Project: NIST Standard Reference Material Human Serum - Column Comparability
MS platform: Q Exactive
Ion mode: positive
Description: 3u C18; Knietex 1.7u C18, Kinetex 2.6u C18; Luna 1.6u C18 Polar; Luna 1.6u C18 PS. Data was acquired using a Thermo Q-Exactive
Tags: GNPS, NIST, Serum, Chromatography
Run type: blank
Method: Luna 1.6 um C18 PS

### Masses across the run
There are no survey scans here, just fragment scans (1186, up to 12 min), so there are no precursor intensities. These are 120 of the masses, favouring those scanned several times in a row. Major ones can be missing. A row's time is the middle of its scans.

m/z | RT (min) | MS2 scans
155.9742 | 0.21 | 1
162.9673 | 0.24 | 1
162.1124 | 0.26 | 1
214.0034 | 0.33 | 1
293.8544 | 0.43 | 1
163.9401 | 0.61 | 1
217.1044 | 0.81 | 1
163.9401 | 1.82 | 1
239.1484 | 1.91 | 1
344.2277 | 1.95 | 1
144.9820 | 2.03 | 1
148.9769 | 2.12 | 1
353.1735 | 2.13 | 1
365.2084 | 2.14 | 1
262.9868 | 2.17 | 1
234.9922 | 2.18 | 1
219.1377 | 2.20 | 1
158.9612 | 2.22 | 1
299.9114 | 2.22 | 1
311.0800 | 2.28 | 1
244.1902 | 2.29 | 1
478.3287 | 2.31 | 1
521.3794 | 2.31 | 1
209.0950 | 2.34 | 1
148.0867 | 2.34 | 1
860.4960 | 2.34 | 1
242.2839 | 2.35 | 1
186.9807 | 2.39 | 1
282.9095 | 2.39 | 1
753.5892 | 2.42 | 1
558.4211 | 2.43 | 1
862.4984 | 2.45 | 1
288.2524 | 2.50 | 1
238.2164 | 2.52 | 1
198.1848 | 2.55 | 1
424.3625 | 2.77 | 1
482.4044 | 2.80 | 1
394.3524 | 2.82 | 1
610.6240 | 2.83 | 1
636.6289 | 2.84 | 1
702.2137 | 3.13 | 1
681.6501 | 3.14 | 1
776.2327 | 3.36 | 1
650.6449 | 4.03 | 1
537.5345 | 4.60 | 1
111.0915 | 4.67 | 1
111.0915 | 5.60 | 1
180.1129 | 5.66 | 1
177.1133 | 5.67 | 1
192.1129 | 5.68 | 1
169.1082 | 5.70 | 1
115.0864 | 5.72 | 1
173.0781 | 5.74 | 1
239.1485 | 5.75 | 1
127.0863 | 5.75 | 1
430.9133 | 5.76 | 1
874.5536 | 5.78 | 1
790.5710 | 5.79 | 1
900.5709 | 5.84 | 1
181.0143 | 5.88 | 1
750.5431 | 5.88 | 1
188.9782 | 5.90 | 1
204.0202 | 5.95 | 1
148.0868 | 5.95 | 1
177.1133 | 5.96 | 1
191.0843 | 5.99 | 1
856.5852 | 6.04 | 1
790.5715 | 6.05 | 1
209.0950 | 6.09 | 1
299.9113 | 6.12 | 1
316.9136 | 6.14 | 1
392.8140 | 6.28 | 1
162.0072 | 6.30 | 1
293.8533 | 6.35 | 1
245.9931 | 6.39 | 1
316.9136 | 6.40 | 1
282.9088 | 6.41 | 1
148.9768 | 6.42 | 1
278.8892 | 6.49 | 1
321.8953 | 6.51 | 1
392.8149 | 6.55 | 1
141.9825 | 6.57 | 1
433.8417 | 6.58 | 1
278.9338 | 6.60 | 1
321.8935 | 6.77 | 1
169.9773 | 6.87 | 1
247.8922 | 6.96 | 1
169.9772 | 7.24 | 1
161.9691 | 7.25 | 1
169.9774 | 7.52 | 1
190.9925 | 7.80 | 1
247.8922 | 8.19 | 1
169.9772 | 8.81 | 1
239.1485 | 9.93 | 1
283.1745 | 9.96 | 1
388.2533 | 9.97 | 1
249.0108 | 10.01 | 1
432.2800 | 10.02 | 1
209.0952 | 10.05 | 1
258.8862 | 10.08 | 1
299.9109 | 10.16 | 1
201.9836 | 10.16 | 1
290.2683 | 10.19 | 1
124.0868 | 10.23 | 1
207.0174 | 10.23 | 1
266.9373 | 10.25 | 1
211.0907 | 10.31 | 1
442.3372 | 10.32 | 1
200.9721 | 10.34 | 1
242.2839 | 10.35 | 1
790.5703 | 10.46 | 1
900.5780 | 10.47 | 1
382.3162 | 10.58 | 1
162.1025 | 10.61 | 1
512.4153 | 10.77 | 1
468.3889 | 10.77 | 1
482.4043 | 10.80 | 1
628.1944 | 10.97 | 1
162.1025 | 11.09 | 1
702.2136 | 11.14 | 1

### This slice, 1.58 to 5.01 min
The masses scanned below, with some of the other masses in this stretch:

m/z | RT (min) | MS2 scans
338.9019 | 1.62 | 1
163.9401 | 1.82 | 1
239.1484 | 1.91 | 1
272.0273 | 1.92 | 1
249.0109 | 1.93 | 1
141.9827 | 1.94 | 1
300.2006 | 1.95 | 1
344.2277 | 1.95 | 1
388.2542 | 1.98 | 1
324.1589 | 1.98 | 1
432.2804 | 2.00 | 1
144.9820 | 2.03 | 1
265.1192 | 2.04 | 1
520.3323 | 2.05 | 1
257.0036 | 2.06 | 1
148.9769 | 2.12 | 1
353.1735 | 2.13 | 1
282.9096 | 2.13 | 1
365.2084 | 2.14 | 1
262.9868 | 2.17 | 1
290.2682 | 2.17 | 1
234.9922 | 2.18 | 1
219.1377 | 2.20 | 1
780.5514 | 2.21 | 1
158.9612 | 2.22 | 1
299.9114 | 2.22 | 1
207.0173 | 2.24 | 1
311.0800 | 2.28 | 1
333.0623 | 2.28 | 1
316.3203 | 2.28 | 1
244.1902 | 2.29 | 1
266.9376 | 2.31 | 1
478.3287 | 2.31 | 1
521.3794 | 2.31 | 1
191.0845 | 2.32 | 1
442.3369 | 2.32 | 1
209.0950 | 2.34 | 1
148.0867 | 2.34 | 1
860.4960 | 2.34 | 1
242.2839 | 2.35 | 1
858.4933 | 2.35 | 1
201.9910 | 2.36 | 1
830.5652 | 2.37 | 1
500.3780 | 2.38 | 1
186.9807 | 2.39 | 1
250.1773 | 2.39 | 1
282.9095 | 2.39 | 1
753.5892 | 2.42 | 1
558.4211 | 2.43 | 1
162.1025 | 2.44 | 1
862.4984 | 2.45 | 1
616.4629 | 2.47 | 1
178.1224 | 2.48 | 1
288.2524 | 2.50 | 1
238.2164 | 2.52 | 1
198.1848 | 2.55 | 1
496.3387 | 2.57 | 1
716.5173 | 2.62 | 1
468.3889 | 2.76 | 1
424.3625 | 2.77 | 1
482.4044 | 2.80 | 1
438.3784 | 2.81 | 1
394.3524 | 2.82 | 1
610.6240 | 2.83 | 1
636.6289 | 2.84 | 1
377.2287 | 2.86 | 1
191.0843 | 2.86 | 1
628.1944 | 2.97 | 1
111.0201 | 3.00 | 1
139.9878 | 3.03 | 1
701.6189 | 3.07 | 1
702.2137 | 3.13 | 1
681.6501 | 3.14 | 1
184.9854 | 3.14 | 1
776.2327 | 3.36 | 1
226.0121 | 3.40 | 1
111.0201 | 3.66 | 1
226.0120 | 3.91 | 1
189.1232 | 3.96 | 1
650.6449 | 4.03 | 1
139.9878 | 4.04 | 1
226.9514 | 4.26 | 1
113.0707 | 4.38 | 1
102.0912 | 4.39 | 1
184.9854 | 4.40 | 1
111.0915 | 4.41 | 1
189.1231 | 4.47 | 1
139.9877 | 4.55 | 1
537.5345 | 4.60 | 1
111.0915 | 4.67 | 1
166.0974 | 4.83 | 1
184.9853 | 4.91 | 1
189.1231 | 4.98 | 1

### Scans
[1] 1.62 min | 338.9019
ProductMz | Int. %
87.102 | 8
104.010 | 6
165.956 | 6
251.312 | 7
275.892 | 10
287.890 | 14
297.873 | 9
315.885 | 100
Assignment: Reads as inorganic or metal-containing ion. Confidence 0.80.

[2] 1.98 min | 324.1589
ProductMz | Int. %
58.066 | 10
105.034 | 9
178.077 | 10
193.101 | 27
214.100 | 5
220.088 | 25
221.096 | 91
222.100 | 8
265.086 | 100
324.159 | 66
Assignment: Ion formula C20H22NO3+; adduct and structure open. Confidence 1.00.
Peak assignments: 324.159 C20H22NO3+ precursor | 265.086 C17H13O3+ | 221.096 C16H13O+ | 220.088 C16H12O+• | 193.101 C15H13+ | 105.034 C7H5O+ | 58.066 C3H8N+

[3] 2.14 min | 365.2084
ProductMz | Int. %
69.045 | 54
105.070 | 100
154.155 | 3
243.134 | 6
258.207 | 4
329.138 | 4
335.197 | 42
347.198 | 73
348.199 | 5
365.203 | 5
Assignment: Candidate ion formulas, none certain: C19H29N2O5+, score 0.28. Mass differences fit H2O to 347.198, CH2O to 335.197.

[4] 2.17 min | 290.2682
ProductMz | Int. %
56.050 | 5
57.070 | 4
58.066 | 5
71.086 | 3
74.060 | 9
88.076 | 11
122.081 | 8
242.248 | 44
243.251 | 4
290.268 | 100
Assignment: [M+H]+ of C16H35NO3; a weak lead is N,N-bis(2-hydroxyethyl)dodecan-1-amine oxide, CCCCCCCCCCCC[N+]([O-])(CCO)CCO or something close to it. Confidence 0.51. Class: Organonitrogen compounds.
Peak assignments: 290.268 C16H36NO3+ precursor | 242.248 C15H32NO+ | 122.081 C4H12NO3+ | 88.076 C4H10NO+ | 74.060 C3H8NO+ | 71.086 C5H11+ | 58.066 C3H8N+ | 57.070 C4H9+ | 56.050 C3H6N+
Possible structures for C16H35NO3 [M+H]+ (probability): N,N-bis(2-hydroxyethyl)dodecan-1-amine oxide, CCCCCCCCCCCC[N+]([O-])(CCO)CCO: 34% | something else: 66%

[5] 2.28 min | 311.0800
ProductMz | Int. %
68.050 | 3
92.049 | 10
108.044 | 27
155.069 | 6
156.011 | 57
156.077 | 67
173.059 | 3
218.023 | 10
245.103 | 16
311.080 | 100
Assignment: Sulfadimethoxine, C12H14N4O4S, [M+H]+, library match (level 2). SMILES COc1cc(NS(=O)(=O)c2ccc(N)cc2)nc(OC)n1.
Peak assignments: 311.080 C12H15N4O4S+ precursor | 245.103 C12H13N4O2+ | 218.023 C6H8N3O4S+ from *S(=O)(=O)Nc1cc(OC)nc(OC)n1 | 156.077 C6H10N3O2+ from *Nc1cc(OC)nc(OC)n1 | 156.011 C6H6NO2S+ from *S(=O)(=O)c1ccc(N)cc1 | 108.044 C6H6NO+ | 92.049 C6H6N+ from *c1ccc(N)cc1

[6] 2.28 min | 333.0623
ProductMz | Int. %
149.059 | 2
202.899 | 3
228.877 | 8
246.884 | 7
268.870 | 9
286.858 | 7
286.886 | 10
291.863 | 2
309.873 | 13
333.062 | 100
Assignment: Elutes with scan 5, and the two masses fit one molecule, C12H14N4O4S, as [M+H]+ there and [M+Na]+ here. That would make the ion C12H14N4NaO4S+.

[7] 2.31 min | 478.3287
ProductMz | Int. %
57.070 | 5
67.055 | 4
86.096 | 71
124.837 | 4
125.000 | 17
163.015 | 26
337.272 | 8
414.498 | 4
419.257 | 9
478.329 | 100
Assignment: [M+H-H2O]+ of LPC 16:0, C24H50NO7P. Confidence 0.91.
Peak assignments: 478.329 C24H49NO6P+ precursor | 419.257 C21H40O6P+ | 337.272 C21H37O3+ | 163.015 C5H8O4P+ | 125.000 C2H6O4P+ | 86.096 C5H12N+ | 67.055 C5H7+ | 57.070 C4H9+

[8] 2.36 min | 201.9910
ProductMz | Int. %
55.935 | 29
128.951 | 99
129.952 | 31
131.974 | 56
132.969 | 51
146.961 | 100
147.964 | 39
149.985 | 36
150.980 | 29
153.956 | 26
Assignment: Reads as inorganic or metal-containing ion. Confidence 0.80.

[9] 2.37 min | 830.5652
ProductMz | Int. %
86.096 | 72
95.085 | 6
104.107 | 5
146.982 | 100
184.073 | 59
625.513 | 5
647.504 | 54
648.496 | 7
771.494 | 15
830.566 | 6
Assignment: C46H82NNaO8P+; most likely C46H82NO8P as [M+Na]+. No structure assigned. Confidence 0.89.
Peak assignments: 830.566 C46H82NNaO8P+ precursor | 771.494 C43H73NaO8P+ | 146.982 C2H5NaO4P+ | 104.107 C5H14NO+ | 95.085 C7H11+ | 86.096 C5H12N+

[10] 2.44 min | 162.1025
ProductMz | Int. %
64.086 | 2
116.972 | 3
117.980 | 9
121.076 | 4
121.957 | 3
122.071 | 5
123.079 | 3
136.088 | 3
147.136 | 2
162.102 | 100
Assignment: Ion formula C9H12N3+; adduct and structure open. A better scan would help confirm this.

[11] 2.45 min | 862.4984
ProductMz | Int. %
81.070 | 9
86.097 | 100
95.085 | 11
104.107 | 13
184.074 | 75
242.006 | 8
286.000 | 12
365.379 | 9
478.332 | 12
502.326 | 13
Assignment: Not annotated.

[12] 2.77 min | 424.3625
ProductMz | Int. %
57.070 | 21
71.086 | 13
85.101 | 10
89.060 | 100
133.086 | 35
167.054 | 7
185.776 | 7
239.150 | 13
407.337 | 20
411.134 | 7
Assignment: Laureth-5, CCCCCCCCCCCCOCCOCCOCCOCCOCCO or a close isomer (C22H46O6, [M+NH4]+). Confidence 0.91.
Peak assignments: 407.337 C22H47O6+ | 239.150 C10H23O6+ | 167.054 C5H11O6+ | 85.101 C6H13+ | 71.086 C5H11+ | 57.070 C4H9+
Possible structures for C22H46O6 [M+NH4]+ (probability): Laureth-5, CCCCCCCCCCCCOCCOCCOCCOCCOCCO: 48% | CCCCCC(C)CCCCCOCCOCCOCCOCCOCCO: 7% | CCCCCCCCC(C)CCOCCOCCOCCOCCOCCO: 6% | CCCCCCC(C)CCCCOCCOCCOCCOCCOCCO: 3% | something else: 36%

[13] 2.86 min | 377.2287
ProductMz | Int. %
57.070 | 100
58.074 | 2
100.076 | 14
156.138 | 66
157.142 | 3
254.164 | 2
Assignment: Candidate ion formulas, none certain: C17H33N2O7+, score 0.13.

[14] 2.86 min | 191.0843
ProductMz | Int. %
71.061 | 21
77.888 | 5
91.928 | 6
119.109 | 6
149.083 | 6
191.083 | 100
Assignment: Best ion formula, uncertain: C7H15N2O2S+.

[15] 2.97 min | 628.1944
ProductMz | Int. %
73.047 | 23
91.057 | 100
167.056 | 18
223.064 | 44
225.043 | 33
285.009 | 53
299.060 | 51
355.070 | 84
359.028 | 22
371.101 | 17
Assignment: Reads as siloxane background ion. Confidence 0.95.

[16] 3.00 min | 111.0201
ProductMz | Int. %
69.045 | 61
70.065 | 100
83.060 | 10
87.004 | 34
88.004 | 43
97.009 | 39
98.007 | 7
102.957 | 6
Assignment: Not annotated.

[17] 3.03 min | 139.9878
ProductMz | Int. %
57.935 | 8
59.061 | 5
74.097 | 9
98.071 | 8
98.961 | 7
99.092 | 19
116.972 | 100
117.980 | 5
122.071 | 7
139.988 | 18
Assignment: Reads as nickel adduct ion (NiC4H6N2+). Confidence 0.60.

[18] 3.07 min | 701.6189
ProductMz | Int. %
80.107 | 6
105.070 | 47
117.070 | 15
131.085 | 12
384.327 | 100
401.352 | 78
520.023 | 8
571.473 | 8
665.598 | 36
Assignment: Best ion formula, uncertain: C44H81N2O4+. Confidence 0.67.
Peak assignments: 665.598 C44H77N2O2+ | 571.473 C37H63O4+ | 401.352 C26H45N2O+ | 384.327 C26H42NO+ | 131.085 C10H11+ | 117.070 C9H9+ | 105.070 C8H9+
Possible structures for C44H80N2O4 [M+H]+ (probability): CCCCCCC(O)CCCCCCCCCCC(=O)NCc1cccc(CNC(=O)CCCCCCCCCCC(O)CCCCCC)c1: 41% | something else: 59%

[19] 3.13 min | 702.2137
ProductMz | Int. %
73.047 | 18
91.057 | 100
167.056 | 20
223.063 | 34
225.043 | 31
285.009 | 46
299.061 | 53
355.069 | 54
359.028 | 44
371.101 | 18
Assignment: Reads as siloxane background ion. Confidence 0.95.

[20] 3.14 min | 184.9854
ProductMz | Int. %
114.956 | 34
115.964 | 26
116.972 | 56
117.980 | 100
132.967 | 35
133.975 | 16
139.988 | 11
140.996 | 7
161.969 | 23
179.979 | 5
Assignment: Reads as inorganic or metal-containing ion. Confidence 0.80.

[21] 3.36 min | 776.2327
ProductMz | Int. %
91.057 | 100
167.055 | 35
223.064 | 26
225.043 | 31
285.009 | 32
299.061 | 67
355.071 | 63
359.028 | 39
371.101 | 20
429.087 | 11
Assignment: Reads as siloxane background ion. Confidence 0.95.

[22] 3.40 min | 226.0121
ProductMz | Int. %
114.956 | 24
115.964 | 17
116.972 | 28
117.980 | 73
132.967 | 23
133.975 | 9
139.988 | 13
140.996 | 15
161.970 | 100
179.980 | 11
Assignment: Reads as inorganic or metal-containing ion. Confidence 0.80.

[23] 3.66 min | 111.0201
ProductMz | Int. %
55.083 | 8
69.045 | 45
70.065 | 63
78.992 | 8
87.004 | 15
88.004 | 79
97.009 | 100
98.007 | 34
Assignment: No confident match or formula.

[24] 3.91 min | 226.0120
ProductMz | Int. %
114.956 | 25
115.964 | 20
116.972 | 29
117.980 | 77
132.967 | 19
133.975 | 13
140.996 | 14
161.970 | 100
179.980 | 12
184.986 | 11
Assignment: Reads as inorganic or metal-containing ion. Confidence 0.80.

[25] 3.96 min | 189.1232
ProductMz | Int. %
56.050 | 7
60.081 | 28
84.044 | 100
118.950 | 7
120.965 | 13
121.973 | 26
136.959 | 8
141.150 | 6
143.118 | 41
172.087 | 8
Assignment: C8H17N2O3+; most likely C8H16N2O3 as [M+H]+. No structure assigned. Confidence 0.71.
Peak assignments: 143.118 C7H15N2O+ | 84.044 C4H6NO+ | 60.081 C3H10N+ | 56.050 C3H6N+
Possible structures for C8H16N2O3 [M+H]+ (probability): CC(C)NC(=O)CCC(N)C(=O)O: 25% | 2-amino-5-oxo-5-(propylamino)pentanoic acid, CCCNC(=O)CCC(N)C(=O)O: 12% | DIBOA tetrahexose, C[N+](C)(C)C(CCC(N)=O)C(=O)[O-]: 6% | something else: 57%

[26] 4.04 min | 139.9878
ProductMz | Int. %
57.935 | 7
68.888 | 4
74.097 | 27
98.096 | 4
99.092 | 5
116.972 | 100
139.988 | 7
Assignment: Reads as nickel adduct ion (NiC4H6N2+). Confidence 0.60.

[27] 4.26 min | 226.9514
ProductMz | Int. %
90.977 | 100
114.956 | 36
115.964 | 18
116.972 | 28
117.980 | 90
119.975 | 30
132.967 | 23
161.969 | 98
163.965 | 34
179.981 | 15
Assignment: Reads as salt cluster ion. Confidence 0.80.

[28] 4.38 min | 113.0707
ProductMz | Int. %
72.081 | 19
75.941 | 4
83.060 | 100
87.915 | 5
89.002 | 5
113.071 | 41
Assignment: C5H9N2O+; most likely C5H8N2O as [M+H]+. No structure assigned. Confidence 0.88.
Peak assignments: 113.071 C5H9N2O+ precursor | 83.060 C4H7N2+

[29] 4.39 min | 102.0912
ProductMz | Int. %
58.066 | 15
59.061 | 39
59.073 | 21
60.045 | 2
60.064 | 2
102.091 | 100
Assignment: Ion formula C5H12NO+; adduct and structure open.

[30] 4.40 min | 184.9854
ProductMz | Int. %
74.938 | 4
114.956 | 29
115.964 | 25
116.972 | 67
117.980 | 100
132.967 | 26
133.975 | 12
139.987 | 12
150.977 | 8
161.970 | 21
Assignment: Reads as inorganic or metal-containing ion. Confidence 0.80.

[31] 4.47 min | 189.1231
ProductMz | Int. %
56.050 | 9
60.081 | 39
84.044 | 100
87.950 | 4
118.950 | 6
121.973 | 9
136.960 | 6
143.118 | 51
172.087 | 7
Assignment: C8H17N2O3+; most likely C8H16N2O3 as [M+H]+. No structure assigned. Confidence 0.72.
Peak assignments: 143.118 C7H15N2O+ | 84.044 C4H6NO+ | 60.081 C3H10N+ | 56.050 C3H6N+
Possible structures for C8H16N2O3 [M+H]+ (probability): CC(C)NC(=O)CCC(N)C(=O)O: 25% | 2-amino-5-oxo-5-(propylamino)pentanoic acid, CCCNC(=O)CCC(N)C(=O)O: 12% | DIBOA tetrahexose, C[N+](C)(C)C(CCC(N)=O)C(=O)[O-]: 6% | something else: 57%

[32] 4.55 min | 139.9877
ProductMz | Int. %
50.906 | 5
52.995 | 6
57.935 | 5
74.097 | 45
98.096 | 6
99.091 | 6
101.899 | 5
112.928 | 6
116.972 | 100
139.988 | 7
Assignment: Reads as inorganic or metal-containing ion. A better scan would help confirm this. Confidence 0.60.

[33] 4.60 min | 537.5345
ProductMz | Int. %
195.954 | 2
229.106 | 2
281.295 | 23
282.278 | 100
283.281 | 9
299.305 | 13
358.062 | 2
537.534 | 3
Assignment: [M+H]+ of C34H68N2O2; a weak lead is N-[2-(hexadecanoylamino)ethyl]hexadecanamide, CCCCCCCCCCCCCCCC(=O)NCCNC(=O)CCCCCCCCCCCCCCC or something close to it. Confidence 0.68.
Peak assignments: 537.534 C34H69N2O2+ precursor | 299.305 C18H39N2O+ | 282.278 C18H36NO+ | 281.295 C18H37N2+

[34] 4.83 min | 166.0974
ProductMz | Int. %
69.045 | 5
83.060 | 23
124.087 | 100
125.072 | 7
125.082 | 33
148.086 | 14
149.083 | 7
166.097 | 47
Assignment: C8H12N3O+; most likely C8H11N3O as [M+H]+. No structure assigned. Confidence 0.88.
Peak assignments: 166.097 C8H12N3O+ precursor | 148.086 C8H10N3+ | 125.072 C6H9N2O+ | 124.087 C6H10N3+ | 83.060 C4H7N2+ | 69.045 C3H5N2+
Possible structures for C8H11N3O [M+H]+ (probability): N-(2,5-dimethylpyrimidin-4-yl)acetamide, CC(=O)Nc1nc(C)ncc1C (in silico): 9% | CC(=O)Nc1cnc(C)nc1C (in silico): 4% | CC(=O)Nc1nc(C)cnc1C (in silico): 4% | something else: 83%

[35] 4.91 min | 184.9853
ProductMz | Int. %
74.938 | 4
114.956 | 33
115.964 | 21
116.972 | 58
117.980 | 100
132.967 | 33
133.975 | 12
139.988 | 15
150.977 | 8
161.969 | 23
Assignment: Reads as inorganic or metal-containing ion. Confidence 0.80.

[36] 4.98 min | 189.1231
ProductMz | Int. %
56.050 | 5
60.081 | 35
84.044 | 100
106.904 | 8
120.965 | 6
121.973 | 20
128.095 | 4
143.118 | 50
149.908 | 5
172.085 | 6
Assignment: C8H17N2O3+; most likely C8H16N2O3 as [M+H]+. No structure assigned. Confidence 0.72. Class: Carboxylic acids and derivatives.
Peak assignments: 143.118 C7H15N2O+ | 84.044 C4H6NO+ | 60.081 C3H10N+ | 56.050 C3H6N+
Possible structures for C8H16N2O3 [M+H]+ (probability): CC(C)NC(=O)CCC(N)C(=O)O: 25% | 2-amino-5-oxo-5-(propylamino)pentanoic acid, CCCNC(=O)CCC(N)C(=O)O: 12% | DIBOA tetrahexose, C[N+](C)(C)C(CCC(N)=O)C(=O)[O-]: 6% | something else: 57%

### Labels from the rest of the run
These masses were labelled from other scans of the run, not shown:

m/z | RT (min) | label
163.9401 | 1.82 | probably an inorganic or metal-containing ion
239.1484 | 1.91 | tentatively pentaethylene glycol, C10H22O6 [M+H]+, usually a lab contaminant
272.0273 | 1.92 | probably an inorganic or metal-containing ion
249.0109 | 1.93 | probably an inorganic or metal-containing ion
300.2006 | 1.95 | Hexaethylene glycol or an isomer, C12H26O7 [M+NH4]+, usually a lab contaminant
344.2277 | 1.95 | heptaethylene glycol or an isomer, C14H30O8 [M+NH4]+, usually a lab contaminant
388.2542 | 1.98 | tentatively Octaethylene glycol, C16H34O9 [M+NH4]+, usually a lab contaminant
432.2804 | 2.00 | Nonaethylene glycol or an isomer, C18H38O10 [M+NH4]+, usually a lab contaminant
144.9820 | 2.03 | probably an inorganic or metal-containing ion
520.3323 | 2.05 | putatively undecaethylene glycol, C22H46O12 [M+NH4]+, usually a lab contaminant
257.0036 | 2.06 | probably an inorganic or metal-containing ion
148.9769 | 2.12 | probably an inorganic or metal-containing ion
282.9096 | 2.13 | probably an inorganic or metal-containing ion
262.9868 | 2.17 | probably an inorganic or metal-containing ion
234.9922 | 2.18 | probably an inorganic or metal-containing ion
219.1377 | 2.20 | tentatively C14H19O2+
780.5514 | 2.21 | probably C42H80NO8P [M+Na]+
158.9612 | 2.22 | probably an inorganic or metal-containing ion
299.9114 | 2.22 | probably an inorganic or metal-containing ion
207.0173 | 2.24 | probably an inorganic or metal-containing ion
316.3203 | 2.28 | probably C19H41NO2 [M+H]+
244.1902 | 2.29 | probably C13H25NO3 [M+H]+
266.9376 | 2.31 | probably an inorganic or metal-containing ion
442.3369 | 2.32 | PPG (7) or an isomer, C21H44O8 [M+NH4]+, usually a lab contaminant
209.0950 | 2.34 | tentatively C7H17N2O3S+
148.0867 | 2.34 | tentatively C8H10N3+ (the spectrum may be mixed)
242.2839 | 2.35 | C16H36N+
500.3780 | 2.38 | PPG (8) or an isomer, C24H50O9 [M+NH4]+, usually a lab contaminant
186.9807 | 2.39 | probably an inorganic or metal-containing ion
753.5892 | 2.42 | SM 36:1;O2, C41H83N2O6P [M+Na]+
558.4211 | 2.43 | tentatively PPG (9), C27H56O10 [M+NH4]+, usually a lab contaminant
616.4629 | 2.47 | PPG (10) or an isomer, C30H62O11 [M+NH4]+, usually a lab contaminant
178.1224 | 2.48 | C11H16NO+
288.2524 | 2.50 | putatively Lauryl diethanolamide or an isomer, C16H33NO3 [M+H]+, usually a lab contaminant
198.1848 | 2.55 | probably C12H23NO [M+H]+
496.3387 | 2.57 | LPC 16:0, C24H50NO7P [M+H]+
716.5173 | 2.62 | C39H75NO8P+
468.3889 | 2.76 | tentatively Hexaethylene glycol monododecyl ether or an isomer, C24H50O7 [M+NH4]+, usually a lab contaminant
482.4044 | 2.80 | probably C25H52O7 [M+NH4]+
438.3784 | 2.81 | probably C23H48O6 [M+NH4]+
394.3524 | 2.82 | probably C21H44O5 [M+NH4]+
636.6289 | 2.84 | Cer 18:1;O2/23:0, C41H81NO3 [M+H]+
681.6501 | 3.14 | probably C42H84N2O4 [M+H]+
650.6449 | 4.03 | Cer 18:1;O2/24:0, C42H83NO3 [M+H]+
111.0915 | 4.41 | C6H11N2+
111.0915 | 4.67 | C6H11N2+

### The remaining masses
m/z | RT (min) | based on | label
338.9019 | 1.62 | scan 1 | probably an inorganic or metal-containing ion
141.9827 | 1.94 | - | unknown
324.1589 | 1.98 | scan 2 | C20H22NO3+
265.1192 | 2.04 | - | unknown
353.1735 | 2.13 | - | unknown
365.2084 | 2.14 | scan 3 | unknown
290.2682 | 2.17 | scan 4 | tentatively N,N-bis(2-hydroxyethyl)dodecan-1-amine oxide or an isomer, C16H35NO3 [M+H]+, usually a lab contaminant
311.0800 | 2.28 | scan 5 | putatively Sulfadimethoxine, C12H14N4O4S [M+H]+, often an added standard
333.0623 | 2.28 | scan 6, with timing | probably [M+Na]+ of the molecule that gives 311.0800 (putatively Sulfadimethoxine), often an added standard
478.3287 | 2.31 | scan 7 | LPC 16:0, C24H50NO7P [M+H-H2O]+
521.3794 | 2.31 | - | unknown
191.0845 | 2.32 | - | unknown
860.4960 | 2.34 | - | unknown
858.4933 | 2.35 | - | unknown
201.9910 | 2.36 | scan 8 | probably an inorganic or metal-containing ion
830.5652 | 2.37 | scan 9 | probably C46H82NO8P [M+Na]+
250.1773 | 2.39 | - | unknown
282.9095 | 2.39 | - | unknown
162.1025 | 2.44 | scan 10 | probably C9H12N3+
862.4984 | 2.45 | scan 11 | unknown
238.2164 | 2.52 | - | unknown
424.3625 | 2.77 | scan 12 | Laureth-5 or an isomer, C22H46O6 [M+NH4]+, usually a lab contaminant
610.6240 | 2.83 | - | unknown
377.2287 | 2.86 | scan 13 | unknown
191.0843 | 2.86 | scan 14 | tentatively C7H15N2O2S+
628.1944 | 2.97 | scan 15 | probably a siloxane background ion
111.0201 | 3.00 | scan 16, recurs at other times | unknown (perhaps background, or a peak's tail)
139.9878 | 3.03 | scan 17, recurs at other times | probably a nickel adduct ion (perhaps background, or a peak's tail)
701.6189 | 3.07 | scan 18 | tentatively C44H81N2O4+
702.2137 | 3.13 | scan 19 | probably a siloxane background ion
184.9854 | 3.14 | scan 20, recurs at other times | probably an inorganic or metal-containing ion (perhaps background, or a peak's tail)
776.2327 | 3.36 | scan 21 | probably a siloxane background ion
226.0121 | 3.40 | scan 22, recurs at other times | probably an inorganic or metal-containing ion (perhaps background, or a peak's tail)
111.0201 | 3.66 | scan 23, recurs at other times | unknown (perhaps background, or a peak's tail)
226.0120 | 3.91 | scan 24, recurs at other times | probably an inorganic or metal-containing ion (perhaps background, or a peak's tail)
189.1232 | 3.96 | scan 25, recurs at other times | probably C8H16N2O3 [M+H]+ (perhaps background, or a peak's tail)
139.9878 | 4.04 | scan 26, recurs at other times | probably a nickel adduct ion (perhaps background, or a peak's tail)
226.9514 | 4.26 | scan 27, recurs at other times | probably a salt cluster ion (perhaps background, or a peak's tail)
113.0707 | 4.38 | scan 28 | probably C5H8N2O [M+H]+
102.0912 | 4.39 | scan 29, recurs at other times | probably C5H12NO+ (perhaps background, or a peak's tail)
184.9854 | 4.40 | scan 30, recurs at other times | probably an inorganic or metal-containing ion (perhaps background, or a peak's tail)
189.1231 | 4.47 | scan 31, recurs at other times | probably C8H16N2O3 [M+H]+ (perhaps background, or a peak's tail)
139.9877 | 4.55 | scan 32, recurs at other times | probably an inorganic or metal-containing ion (perhaps background, or a peak's tail)
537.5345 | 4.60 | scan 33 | tentatively N-[2-(hexadecanoylamino)ethyl]hexadecanamide or an isomer, C34H68N2O2 [M+H]+, usually a lab contaminant
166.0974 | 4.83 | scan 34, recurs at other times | probably C8H11N3O [M+H]+ (perhaps background, or a peak's tail)
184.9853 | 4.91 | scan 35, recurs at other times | probably an inorganic or metal-containing ion (perhaps background, or a peak's tail)
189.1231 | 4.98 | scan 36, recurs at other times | probably C8H16N2O3 [M+H]+ (perhaps background, or a peak's tail)

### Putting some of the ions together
- At 2.28 min, 2 masses probably come from one molecule, putatively Sulfadimethoxine (C12H14N4O4S), often an added standard: 311.0800 [M+H]+ and 333.0623 [M+Na]+.